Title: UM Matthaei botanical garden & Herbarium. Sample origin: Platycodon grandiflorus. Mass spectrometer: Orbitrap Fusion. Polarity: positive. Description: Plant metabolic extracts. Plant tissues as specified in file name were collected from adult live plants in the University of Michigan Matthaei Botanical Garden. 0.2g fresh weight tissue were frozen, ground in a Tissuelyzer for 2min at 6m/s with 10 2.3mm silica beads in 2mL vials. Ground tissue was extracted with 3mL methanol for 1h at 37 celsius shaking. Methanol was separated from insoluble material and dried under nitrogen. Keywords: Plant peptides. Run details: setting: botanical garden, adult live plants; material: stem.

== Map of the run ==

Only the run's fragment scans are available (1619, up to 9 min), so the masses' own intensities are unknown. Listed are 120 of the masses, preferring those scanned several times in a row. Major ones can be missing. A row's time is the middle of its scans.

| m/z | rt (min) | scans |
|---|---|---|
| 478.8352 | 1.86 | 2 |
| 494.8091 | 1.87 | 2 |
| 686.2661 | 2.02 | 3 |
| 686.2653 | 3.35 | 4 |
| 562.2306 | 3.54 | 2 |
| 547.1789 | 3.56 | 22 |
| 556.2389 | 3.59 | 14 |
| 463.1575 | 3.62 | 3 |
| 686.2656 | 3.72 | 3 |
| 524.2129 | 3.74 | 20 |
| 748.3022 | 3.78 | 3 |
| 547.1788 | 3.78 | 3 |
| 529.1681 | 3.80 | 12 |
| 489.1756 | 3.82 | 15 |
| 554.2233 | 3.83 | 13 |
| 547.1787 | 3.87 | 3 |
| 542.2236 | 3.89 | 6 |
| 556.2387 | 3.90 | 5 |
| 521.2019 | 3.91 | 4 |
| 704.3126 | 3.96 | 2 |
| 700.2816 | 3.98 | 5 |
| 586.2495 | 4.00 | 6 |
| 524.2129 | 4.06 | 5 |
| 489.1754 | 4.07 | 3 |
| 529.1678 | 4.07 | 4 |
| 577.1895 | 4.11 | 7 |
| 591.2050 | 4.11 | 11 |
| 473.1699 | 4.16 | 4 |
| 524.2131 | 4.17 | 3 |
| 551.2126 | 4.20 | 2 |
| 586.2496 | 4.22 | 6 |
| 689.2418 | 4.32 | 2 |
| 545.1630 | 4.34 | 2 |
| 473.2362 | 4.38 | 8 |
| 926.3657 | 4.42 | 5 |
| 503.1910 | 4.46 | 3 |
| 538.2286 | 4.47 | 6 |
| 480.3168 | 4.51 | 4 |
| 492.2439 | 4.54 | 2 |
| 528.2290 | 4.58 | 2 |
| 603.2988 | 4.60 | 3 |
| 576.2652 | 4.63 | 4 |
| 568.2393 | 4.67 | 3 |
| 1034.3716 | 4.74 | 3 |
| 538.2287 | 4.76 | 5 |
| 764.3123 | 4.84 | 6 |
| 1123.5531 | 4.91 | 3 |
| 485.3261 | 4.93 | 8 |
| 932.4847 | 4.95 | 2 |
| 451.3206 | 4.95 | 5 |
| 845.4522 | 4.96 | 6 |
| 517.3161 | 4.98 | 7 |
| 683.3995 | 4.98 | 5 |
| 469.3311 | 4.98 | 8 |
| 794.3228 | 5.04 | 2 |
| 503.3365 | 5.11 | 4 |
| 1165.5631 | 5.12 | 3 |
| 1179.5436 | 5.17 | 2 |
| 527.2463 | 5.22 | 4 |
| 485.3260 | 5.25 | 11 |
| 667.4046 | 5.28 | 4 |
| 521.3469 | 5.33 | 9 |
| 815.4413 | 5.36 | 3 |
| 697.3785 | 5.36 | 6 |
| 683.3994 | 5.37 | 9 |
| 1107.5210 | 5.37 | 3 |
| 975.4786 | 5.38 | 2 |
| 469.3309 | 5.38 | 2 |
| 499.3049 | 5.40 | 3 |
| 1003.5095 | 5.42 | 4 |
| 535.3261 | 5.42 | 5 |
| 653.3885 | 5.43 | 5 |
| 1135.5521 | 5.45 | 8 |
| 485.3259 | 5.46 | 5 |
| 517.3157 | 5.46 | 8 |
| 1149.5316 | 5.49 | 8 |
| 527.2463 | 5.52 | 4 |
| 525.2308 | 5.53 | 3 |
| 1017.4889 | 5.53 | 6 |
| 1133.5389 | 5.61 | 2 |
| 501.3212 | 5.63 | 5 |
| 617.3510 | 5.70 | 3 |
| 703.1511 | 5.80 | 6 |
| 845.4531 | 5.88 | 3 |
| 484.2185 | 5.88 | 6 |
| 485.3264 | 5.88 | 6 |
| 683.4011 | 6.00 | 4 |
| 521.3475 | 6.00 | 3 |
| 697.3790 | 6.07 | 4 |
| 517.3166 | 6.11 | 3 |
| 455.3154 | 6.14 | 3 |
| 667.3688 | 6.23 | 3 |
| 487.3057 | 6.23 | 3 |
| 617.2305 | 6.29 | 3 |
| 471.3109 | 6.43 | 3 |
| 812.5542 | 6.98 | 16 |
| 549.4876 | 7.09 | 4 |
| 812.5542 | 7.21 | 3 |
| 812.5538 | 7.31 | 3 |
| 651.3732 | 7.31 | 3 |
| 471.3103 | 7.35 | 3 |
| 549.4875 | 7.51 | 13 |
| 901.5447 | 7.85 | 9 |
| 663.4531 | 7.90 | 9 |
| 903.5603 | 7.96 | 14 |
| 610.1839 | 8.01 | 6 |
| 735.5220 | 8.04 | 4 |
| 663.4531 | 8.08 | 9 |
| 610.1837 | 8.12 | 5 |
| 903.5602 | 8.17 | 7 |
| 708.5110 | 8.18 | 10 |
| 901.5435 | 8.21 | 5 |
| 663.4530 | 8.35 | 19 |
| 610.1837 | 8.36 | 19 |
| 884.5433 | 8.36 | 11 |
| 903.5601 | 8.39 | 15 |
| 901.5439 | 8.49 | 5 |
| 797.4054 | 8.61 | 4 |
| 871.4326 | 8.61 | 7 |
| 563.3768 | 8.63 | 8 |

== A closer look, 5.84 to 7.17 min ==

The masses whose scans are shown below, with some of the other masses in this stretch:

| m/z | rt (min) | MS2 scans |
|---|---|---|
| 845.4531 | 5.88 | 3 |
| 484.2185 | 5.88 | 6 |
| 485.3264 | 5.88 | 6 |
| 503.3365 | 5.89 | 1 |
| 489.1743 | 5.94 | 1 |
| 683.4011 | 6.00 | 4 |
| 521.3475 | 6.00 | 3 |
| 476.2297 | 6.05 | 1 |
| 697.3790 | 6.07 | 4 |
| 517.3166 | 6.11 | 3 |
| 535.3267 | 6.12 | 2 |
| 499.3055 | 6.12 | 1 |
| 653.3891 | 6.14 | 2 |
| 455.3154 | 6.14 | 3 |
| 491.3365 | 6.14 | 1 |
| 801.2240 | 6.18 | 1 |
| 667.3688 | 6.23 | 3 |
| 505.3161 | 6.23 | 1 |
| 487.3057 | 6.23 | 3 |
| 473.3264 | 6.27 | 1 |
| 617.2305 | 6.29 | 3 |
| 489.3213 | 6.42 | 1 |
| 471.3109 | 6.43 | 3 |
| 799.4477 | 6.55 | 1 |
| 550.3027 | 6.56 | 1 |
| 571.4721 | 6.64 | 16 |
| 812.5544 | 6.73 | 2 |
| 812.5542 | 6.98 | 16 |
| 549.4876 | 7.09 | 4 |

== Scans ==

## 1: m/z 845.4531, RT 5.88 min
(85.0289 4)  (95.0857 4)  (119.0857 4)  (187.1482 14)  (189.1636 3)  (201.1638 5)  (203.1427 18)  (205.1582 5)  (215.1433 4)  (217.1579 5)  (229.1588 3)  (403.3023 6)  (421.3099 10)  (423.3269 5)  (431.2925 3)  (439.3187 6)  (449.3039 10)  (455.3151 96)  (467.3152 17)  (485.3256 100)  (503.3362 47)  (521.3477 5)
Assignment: Likely formula C42H68O17 ([M+H]+, ion C42H69O17+). Class: Prenol lipids.
Candidates for C42H68O17 [M+H]+, with the chance of each:
- Platycoside K, CC1(C)CCC2(C(=O)O)C(O)CC3(C)C(=CCC4C5(C)CC(O)C(OC6OC(CO)C(O)C(OC7OC(CO)C(O)C(O)C7O)C6O)C(CO)(CO)C5CCC43C)C2C1 (0.24)
- CC1(C)CCC2(C(=O)O)C(O)CC3(C)C(=CCC4C5(C)CC(O)C(OC6OC(CO)C(O)C(O)C6OC6OC(CO)C(O)C(O)C6O)C(CO)(CO)C5CCC43C)C2C1 (0.07)
- none of these (0.69)
Fragment ions:
- 521.3477 = C30H49O7+
- 503.3362 = C30H47O6+
- 485.3256 = C30H45O5+
- 467.3152 = C30H43O4+
- 455.3151 = C29H43O4+
- 449.3039 = C30H41O3+
- 439.3187 = C29H43O3+
- 423.3269 = C29H43O2+
- 421.3099 = C29H41O2+
- 217.1579 = C15H21O+
- 205.1582 = C14H21O+
- 203.1427 = C14H19O+
- 201.1638 = C15H21+
- 187.1482 = C14H19+
- 119.0857 = C9H11+
- 95.0857 = C7H11+
- 85.0289 = C4H5O2+

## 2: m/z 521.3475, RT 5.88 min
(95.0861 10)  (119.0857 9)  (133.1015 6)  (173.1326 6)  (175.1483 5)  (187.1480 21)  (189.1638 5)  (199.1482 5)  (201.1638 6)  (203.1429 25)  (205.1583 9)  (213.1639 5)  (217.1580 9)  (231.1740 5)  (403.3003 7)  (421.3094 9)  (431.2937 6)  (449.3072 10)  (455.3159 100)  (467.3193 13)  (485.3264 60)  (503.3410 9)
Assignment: Tentative: Platicodigenin (C30H48O7, [M+H]+), CC1(C)CCC2(C(=O)O)C(O)CC3(C)C(=CCC4C5(C)CC(O)C(O)C(CO)(CO)C5CCC43C)C2C1, or a close isomer. Compound class: Lipids and lipid-like molecules / Prenol lipids.
Fragment ions:
- 485.3264 = C30H45O5+ loss of 2 H2O
- 455.3159 = C29H43O4+
- 449.3072 = C30H41O3+
- 431.2937 = C30H39O2+
- 421.3094 = C29H41O2+
- 403.3003 = C29H39O+
- 231.1740 = C16H23O+
- 217.1580 = C15H21O+
- 213.1639 = C16H21+
- 205.1583 = C14H21O+
- 203.1429 = C14H19O+
- 201.1638 = C15H21+
- 199.1482 = C15H19+
- 189.1638 = C14H21+
- 187.1480 = C14H19+
- 175.1483 = C13H19+
- 173.1326 = C13H17+
- 119.0857 = C9H11+

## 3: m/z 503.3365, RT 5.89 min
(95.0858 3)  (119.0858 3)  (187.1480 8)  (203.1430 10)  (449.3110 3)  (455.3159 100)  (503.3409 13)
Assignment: Ion formula C30H47O6+; adduct and structure open.
Fragment ions:
- 503.3409 = C30H47O6+ precursor
- 455.3159 = C29H43O4+ loss of CH4O2
- 203.1430 = C14H19O+
- 187.1480 = C14H19+

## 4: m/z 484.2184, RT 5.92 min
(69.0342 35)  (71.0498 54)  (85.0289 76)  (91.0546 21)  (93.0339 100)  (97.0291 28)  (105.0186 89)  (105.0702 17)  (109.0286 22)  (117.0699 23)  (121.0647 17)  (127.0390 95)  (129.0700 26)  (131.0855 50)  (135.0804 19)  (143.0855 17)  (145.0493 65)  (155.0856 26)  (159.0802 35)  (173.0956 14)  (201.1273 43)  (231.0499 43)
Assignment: Likely formula C23H30O10 ([M+NH4]+, ion C23H34NO10+).
Fragment ions:
- 231.0499 = C9H11O7+
- 201.1273 = C14H17O+
- 173.0956 = C12H13O+
- 159.0802 = C11H11O+
- 155.0856 = C12H11+
- 145.0493 = C6H9O4+
- 143.0855 = C11H11+
- 135.0804 = C9H11O+
- 131.0855 = C10H11+
- 129.0700 = C10H9+
- 127.0390 = C6H7O3+
- 121.0647 = C8H9O+
- 117.0699 = C9H9+
- 109.0286 = C6H5O2+
- 105.0702 = C8H9+
- 105.0186 = C3H5O4+
- 97.0291 = C5H5O2+
- 93.0339 = C6H5O+
- 91.0546 = C7H7+
- 85.0289 = C4H5O2+
- 71.0498 = C4H7O+
- 69.0342 = C4H5O+

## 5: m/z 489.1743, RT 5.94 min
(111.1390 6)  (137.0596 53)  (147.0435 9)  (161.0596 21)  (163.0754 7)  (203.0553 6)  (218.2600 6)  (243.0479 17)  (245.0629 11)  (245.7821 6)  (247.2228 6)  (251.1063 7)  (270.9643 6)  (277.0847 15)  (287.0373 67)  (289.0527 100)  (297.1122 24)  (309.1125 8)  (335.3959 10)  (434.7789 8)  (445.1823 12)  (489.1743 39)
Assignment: Comes out with scan 4, and together they fit one molecule, C23H30O10, as [M+NH4]+ there and [M+Na]+ here. So this ion is probably C23H30NaO10+.
Fragment ions:
- 489.1743 = C23H30NaO10+ precursor
- 445.1823 = C22H30NaO8+ loss of CO2
- 297.1122 = C18H17O4+
- 289.0527 = C9H14NaO9+
- 287.0373 = C9H12NaO9+
- 277.0847 = C16H14NaO3+
- 251.1063 = C17H15O2+
- 245.0629 = C8H14NaO7+
- 243.0479 = C8H12NaO7+
- 203.0553 = C8H11O6+
- 163.0754 = C10H11O2+
- 161.0596 = C10H9O2+
- 147.0435 = C9H7O2+
- 137.0596 = C8H9O2+

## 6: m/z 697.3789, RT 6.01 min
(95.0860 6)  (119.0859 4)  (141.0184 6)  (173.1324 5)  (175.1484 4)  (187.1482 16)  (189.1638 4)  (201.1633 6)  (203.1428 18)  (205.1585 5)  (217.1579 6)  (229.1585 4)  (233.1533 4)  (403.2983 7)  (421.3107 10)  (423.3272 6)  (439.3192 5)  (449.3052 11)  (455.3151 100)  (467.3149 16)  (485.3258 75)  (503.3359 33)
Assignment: Likely formula C36H56O13 ([M+H]+, ion C36H57O13+). Class: Steroids and steroid derivatives.
Fragment ions:
- 503.3359 = C30H47O6+
- 485.3258 = C30H45O5+
- 467.3149 = C30H43O4+
- 455.3151 = C29H43O4+
- 439.3192 = C29H43O3+
- 423.3272 = C29H43O2+
- 421.3107 = C29H41O2+
- 233.1533 = C15H21O2+
- 229.1585 = C16H21O+
- 217.1579 = C15H21O+
- 205.1585 = C14H21O+
- 203.1428 = C14H19O+
- 201.1633 = C15H21+
- 189.1638 = C14H21+
- 187.1482 = C14H19+
- 175.1484 = C13H19+
- 173.1324 = C13H17+
- 141.0184 = C6H5O4+
- 119.0859 = C9H11+
- 95.0860 = C7H11+

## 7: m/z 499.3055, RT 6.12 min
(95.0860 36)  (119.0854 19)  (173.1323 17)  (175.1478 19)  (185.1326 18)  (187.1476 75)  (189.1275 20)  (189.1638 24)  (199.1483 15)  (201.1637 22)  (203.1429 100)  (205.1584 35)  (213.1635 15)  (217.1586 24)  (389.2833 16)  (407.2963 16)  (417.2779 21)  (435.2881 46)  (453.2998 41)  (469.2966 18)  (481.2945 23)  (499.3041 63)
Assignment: Ion formula C30H43O6+; adduct and structure open.
Fragment ions:
- 499.3041 = C30H43O6+ precursor
- 481.2945 = C30H41O5+ loss of H2O
- 469.2966 = C29H41O5+ loss of CH2O
- 453.2998 = C29H41O4+ loss of CH2O2
- 435.2881 = C29H39O3+ loss of CH2O2 + H2O
- 417.2779 = C29H37O2+
- 407.2963 = C28H39O2+ loss of C2H4O4
- 389.2833 = C28H37O+
- 217.1586 = C15H21O+
- 213.1635 = C16H21+
- 205.1584 = C14H21O+
- 203.1429 = C14H19O+
- 201.1637 = C15H21+
- 199.1483 = C15H19+
- 189.1638 = C14H21+
- 189.1275 = C13H17O+
- 187.1476 = C14H19+
- 185.1326 = C14H17+
- 175.1478 = C13H19+
- 173.1323 = C13H17+
- 119.0854 = C9H11+
- 95.0860 = C7H11+

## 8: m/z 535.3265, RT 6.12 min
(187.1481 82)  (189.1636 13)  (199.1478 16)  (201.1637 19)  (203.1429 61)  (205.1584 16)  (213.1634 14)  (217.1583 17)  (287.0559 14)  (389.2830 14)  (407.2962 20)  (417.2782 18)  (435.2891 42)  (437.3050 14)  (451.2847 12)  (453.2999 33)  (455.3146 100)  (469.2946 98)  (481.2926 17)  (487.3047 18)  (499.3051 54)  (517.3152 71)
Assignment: Ion formula C30H47O8+; adduct and structure open.
Fragment ions:
- 517.3152 = C30H45O7+ loss of H2O
- 499.3051 = C30H43O6+ loss of 2 H2O
- 487.3047 = C29H43O6+ loss of CH4O2
- 481.2926 = C30H41O5+ loss of 3 H2O
- 469.2946 = C29H41O5+
- 455.3146 = C29H43O4+ loss of CH4O4
- 453.2999 = C29H41O4+
- 451.2847 = C29H39O4+
- 437.3050 = C29H41O3+
- 435.2891 = C29H39O3+
- 417.2782 = C29H37O2+
- 407.2962 = C28H39O2+
- 389.2830 = C28H37O+
- 287.0559 = C15H11O6+
- 217.1583 = C15H21O+
- 213.1634 = C16H21+
- 205.1584 = C14H21O+
- 203.1429 = C14H19O+
- 201.1637 = C15H21+
- 199.1478 = C15H19+
- 189.1636 = C14H21+
- 187.1481 = C14H19+

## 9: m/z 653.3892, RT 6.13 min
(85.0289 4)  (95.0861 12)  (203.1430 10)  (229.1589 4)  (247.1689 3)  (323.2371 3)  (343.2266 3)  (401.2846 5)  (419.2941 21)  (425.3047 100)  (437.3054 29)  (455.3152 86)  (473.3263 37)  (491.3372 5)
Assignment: Likely formula C35H56O11 ([M+H]+, ion C35H57O11+). Class: Steroids and steroid derivatives.
Fragment ions:
- 491.3372 = C29H47O6+
- 473.3263 = C29H45O5+
- 455.3152 = C29H43O4+
- 425.3047 = C28H41O3+
- 203.1430 = C14H19O+
- 95.0861 = C7H11+

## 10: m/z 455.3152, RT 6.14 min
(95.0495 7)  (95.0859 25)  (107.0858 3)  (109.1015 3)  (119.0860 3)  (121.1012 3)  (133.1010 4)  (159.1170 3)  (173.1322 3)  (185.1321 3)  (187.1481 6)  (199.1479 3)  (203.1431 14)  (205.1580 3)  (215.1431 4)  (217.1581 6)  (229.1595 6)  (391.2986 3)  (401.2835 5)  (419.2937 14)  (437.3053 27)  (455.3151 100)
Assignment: Ion formula C29H43O4+; adduct and structure open.
Fragment ions:
- 455.3151 = C29H43O4+ precursor
- 437.3053 = C29H41O3+ loss of H2O
- 419.2937 = C29H39O2+ loss of 2 H2O
- 401.2835 = C29H37O+ loss of 3 H2O
- 391.2986 = C28H39O+ loss of CH2O2 + H2O
- 229.1595 = C16H21O+
- 217.1581 = C15H21O+
- 215.1431 = C15H19O+
- 205.1580 = C14H21O+
- 203.1431 = C14H19O+
- 199.1479 = C15H19+
- 187.1481 = C14H19+
- 185.1321 = C14H17+
- 173.1322 = C13H17+
- 159.1170 = C12H15+
- 133.1010 = C10H13+
- 121.1012 = C9H13+
- 119.0860 = C9H11+
- 109.1015 = C8H13+
- 107.0858 = C8H11+
- 95.0859 = C7H11+
- 95.0495 = C6H7O+

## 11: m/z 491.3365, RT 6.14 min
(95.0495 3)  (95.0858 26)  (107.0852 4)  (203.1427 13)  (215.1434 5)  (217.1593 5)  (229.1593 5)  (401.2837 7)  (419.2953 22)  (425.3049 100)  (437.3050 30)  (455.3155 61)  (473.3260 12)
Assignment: Ion formula C29H47O6+; adduct and structure open. Class: Steroids and steroid derivatives.
Fragment ions:
- 473.3260 = C29H45O5+ loss of H2O
- 455.3155 = C29H43O4+ loss of 2 H2O
- 437.3050 = C29H41O3+ loss of 3 H2O
- 425.3049 = C28H41O3+
- 419.2953 = C29H39O2+
- 401.2837 = C29H37O+
- 229.1593 = C16H21O+
- 217.1593 = C15H21O+
- 215.1434 = C15H19O+
- 203.1427 = C14H19O+
- 95.0858 = C7H11+

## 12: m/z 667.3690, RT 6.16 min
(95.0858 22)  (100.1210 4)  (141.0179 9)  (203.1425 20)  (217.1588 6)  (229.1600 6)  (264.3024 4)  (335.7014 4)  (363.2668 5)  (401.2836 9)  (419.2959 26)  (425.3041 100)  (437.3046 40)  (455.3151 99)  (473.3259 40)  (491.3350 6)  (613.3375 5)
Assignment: Ion formula C35H55O12+; adduct and structure open. Class: Steroids and steroid derivatives.
Fragment ions:
- 613.3375 = C35H49O9+ loss of 3 H2O
- 491.3350 = C29H47O6+
- 473.3259 = C29H45O5+
- 455.3151 = C29H43O4+
- 437.3046 = C29H41O3+
- 425.3041 = C28H41O3+
- 363.2668 = C26H35O+
- 217.1588 = C15H21O+
- 203.1425 = C14H19O+
- 141.0179 = C6H5O4+
- 95.0858 = C7H11+

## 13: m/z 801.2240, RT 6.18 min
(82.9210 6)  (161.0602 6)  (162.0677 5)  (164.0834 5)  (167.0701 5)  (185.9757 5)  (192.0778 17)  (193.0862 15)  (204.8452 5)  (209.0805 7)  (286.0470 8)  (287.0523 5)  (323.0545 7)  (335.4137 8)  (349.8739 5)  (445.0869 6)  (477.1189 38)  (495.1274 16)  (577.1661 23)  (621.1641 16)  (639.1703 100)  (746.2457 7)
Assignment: Ion formula C38H41O19+; adduct and structure open.
Fragment ions:
- 639.1703 = C32H31O14+
- 621.1641 = C25H33O18+
- 495.1274 = C26H23O10+
- 477.1189 = C26H21O9+
- 323.0545 = C18H11O6+
- 209.0805 = C11H13O4+
- 193.0862 = C11H13O3+
- 192.0778 = C11H12O3+•
- 167.0701 = C9H11O3+
- 161.0602 = C10H9O2+

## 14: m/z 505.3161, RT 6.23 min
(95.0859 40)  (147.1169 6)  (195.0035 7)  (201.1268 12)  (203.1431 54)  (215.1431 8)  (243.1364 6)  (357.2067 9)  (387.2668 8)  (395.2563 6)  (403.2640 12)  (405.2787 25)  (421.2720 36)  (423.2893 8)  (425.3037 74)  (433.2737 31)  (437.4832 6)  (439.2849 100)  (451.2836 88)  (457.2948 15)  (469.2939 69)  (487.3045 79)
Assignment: Ion formula C29H45O7+; adduct and structure open.
Fragment ions:
- 487.3045 = C29H43O6+ loss of H2O
- 469.2939 = C29H41O5+ loss of 2 H2O
- 457.2948 = C28H41O5+ loss of CH4O2
- 451.2836 = C29H39O4+ loss of 3 H2O
- 439.2849 = C28H39O4+
- 433.2737 = C29H37O3+
- 425.3037 = C28H41O3+ loss of CH4O4
- 423.2893 = C28H39O3+
- 421.2720 = C28H37O3+
- 405.2787 = C28H37O2+
- 403.2640 = C28H35O2+
- 395.2563 = C26H35O3+
- 387.2668 = C28H35O+
- 357.2067 = C22H29O4+
- 215.1431 = C15H19O+
- 203.1431 = C14H19O+
- 201.1268 = C14H17O+
- 147.1169 = C11H15+
- 95.0859 = C7H11+

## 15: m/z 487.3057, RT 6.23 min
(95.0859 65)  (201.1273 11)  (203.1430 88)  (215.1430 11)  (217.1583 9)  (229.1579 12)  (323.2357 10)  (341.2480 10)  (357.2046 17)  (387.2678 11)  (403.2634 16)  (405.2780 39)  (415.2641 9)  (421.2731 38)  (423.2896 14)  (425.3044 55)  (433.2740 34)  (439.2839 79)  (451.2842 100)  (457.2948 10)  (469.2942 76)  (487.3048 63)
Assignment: Ion formula C29H43O6+; adduct and structure open.
Fragment ions:
- 487.3048 = C29H43O6+ precursor
- 469.2942 = C29H41O5+ loss of H2O
- 457.2948 = C28H41O5+ loss of CH2O
- 451.2842 = C29H39O4+ loss of 2 H2O
- 439.2839 = C28H39O4+ loss of CH4O2
- 433.2740 = C29H37O3+ loss of 3 H2O
- 425.3044 = C28H41O3+ loss of CH2O3
- 423.2896 = C28H39O3+ loss of CH2O2 + H2O
- 421.2731 = C28H37O3+
- 415.2641 = C29H35O2+
- 405.2780 = C28H37O2+
- 403.2634 = C28H35O2+
- 387.2678 = C28H35O+
- 357.2046 = C22H29O4+
- 341.2480 = C23H33O2+
- 323.2357 = C23H31O+
- 229.1579 = C16H21O+
- 217.1583 = C15H21O+
- 215.1430 = C15H19O+
- 203.1430 = C14H19O+
- 201.1273 = C14H17O+
- 95.0859 = C7H11+

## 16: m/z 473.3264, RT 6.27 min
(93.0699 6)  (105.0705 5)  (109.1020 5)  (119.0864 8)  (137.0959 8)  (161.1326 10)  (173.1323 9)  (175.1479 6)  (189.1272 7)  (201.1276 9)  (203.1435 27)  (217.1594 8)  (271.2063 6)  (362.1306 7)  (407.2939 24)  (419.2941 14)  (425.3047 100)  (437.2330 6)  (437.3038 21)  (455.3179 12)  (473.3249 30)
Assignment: Ion formula C29H45O5+; adduct and structure open.
Fragment ions:
- 473.3249 = C29H45O5+ precursor
- 437.3038 = C29H41O3+ loss of 2 H2O
- 425.3047 = C28H41O3+ loss of CH4O2
- 419.2941 = C29H39O2+ loss of 3 H2O
- 407.2939 = C28H39O2+
- 271.2063 = C19H27O+
- 217.1594 = C15H21O+
- 203.1435 = C14H19O+
- 201.1276 = C14H17O+
- 189.1272 = C13H17O+
- 175.1479 = C13H19+
- 173.1323 = C13H17+
- 161.1326 = C12H17+
- 137.0959 = C9H13O+
- 119.0864 = C9H11+
- 109.1020 = C8H13+
- 105.0705 = C8H9+
- 93.0699 = C7H9+

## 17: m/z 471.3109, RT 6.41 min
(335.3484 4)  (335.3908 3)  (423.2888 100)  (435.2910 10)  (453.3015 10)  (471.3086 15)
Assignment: Ion formula C29H43O5+; adduct and structure open.
Fragment ions:
- 471.3086 = C29H43O5+ precursor
- 453.3015 = C29H41O4+ loss of H2O
- 435.2910 = C29H39O3+ loss of 2 H2O
- 423.2888 = C28H39O3+ loss of CH4O2

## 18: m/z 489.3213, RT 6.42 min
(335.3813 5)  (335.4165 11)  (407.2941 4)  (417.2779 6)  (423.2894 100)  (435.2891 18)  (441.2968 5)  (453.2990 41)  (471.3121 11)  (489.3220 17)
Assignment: Ion formula C29H45O6+; adduct and structure open.
Fragment ions:
- 489.3220 = C29H45O6+ precursor
- 471.3121 = C29H43O5+ loss of H2O
- 453.2990 = C29H41O4+ loss of 2 H2O
- 435.2891 = C29H39O3+ loss of 3 H2O
- 423.2894 = C28H39O3+
- 417.2779 = C29H37O2+

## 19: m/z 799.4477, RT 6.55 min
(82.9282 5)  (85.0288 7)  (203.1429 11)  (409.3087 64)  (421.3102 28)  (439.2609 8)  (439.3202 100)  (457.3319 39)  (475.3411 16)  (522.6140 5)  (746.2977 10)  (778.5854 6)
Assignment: Likely formula C41H66O15 ([M+H]+, ion C41H67O15+).
Fragment ions:
- 475.3411 = C29H47O5+
- 457.3319 = C29H45O4+
- 439.3202 = C29H43O3+
- 439.2609 = C31H35O2+
- 421.3102 = C29H41O2+
- 409.3087 = C28H41O2+
- 203.1429 = C14H19O+
- 85.0288 = C4H5O2+

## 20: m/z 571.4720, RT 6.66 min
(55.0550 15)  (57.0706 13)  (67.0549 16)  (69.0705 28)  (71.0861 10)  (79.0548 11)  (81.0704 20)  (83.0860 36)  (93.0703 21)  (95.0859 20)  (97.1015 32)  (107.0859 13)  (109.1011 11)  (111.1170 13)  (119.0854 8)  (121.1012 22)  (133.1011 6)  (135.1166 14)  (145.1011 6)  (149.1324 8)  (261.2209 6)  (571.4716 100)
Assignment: Ion formula C37H63O4+; adduct and structure open. Class: Glycerolipids.
Fragment ions:
- 571.4716 = C37H63O4+ precursor
- 261.2209 = C18H29O+
- 149.1324 = C11H17+
- 145.1011 = C11H13+
- 135.1166 = C10H15+
- 133.1011 = C10H13+
- 121.1012 = C9H13+
- 119.0854 = C9H11+
- 111.1170 = C8H15+
- 109.1011 = C8H13+
- 107.0859 = C8H11+
- 97.1015 = C7H13+
- 95.0859 = C7H11+
- 93.0703 = C7H9+
- 83.0860 = C6H11+
- 81.0704 = C6H9+
- 79.0548 = C6H7+
- 71.0861 = C5H11+
- 69.0705 = C5H9+
- 67.0549 = C5H7+
- 57.0706 = C4H9+
- 55.0550 = C4H7+

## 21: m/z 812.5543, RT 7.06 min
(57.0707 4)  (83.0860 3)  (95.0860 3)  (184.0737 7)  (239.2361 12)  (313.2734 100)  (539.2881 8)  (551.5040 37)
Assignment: SQDG 16:0_16:0, C41H78O12S, [M+NH4]+; sulfoquinovosyldiacylglycerol by its class-specific fragments. The spectrum gives chain length, not branching or attachment site.
Fragment ions:
- 551.5040 = C35H67O4+
- 539.2881 = C25H47O10S+
- 313.2734 = C19H37O3+
- 239.2361 = C16H31O+

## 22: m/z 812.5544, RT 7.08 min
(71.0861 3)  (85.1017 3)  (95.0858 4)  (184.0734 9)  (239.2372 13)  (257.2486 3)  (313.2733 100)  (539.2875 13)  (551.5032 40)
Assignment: Level 3: SQDG 16:0_16:0 | C41H78O12S | [M+NH4]+.
Fragment ions:
- 551.5032 = C35H67O4+
- 539.2875 = C25H47O10S+
- 313.2733 = C19H37O3+
- 239.2372 = C16H31O+
- 95.0858 = C7H11+

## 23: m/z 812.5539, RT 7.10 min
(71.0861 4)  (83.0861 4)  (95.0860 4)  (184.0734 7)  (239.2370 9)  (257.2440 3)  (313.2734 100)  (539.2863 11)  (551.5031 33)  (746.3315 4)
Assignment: SQDG 16:0_16:0, C41H78O12S, [M+NH4]+; sulfoquinovosyldiacylglycerol by its class-specific fragments. The spectrum gives chain length, not branching or attachment site.
Fragment ions:
- 551.5031 = C35H67O4+
- 539.2863 = C25H47O10S+
- 313.2734 = C19H37O3+
- 239.2370 = C16H31O+
- 95.0860 = C7H11+

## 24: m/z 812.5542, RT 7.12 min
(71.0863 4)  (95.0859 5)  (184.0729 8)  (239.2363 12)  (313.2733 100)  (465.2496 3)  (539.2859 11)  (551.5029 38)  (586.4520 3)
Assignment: Lipid: SQDG 16:0_16:0 (C41H78O12S, [M+NH4]+). Branching and the place of the chain on the backbone are not determined.
Fragment ions:
- 551.5029 = C35H67O4+
- 539.2859 = C25H47O10S+
- 313.2733 = C19H37O3+
- 239.2363 = C16H31O+
- 95.0859 = C7H11+

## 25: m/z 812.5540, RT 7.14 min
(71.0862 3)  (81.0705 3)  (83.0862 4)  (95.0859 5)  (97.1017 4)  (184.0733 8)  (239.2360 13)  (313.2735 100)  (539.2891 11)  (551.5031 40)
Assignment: Fragments are those of a sulfoquinovosyldiacylglycerol. Mass fits SQDG 16:0_16:0, C41H78O12S, as [M+NH4]+. The spectrum gives chain length, not branching or attachment site.
Fragment ions:
- 551.5031 = C35H67O4+
- 539.2891 = C25H47O10S+
- 313.2735 = C19H37O3+
- 239.2360 = C16H31O+
- 95.0859 = C7H11+

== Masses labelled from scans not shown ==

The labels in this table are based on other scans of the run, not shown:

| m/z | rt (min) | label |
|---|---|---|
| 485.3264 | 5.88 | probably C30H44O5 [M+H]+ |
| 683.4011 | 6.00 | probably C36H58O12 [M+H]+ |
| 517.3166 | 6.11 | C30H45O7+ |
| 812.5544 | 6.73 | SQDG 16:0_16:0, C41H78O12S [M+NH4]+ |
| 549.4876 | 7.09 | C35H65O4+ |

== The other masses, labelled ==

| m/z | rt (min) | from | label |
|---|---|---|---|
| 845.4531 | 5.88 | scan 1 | probably C42H68O17 [M+H]+ |
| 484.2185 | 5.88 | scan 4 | probably C23H30O10 [M+NH4]+ |
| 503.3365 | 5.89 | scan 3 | C30H47O6+ |
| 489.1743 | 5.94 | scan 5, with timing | probably [M+Na]+ of the molecule that gives 484.2185 (C23H30O10) |
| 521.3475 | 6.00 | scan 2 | tentatively Platicodigenin or an isomer, C30H48O7 [M+H]+ |
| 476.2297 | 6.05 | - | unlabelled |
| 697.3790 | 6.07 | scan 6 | probably C36H56O13 [M+H]+ |
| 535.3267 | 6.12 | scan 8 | C30H47O8+ |
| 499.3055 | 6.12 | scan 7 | C30H43O6+ |
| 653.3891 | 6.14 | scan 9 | probably C35H56O11 [M+H]+ |
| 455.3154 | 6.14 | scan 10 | C29H43O4+ |
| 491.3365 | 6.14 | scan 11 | C29H47O6+ |
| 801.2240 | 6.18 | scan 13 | C38H41O19+ |
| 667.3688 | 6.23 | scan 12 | C35H55O12+ |
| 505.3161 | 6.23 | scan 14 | C29H45O7+ |
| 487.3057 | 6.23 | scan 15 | C29H43O6+ |
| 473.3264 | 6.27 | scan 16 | C29H45O5+ |
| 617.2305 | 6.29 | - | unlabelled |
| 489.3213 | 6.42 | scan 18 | C29H45O6+ |
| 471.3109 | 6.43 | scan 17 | C29H43O5+ |
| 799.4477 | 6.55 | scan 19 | probably C41H66O15 [M+H]+ |
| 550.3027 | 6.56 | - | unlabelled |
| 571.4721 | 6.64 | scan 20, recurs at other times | C37H63O4+ (perhaps background, or a peak's tail) |
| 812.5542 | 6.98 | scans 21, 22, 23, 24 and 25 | SQDG 16:0_16:0, C41H78O12S [M+NH4]+ |

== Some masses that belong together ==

- At 5.88 min, 2 masses probably come from one molecule, C23H30O10: 484.2185 [M+NH4]+ and 489.1743 [M+Na]+.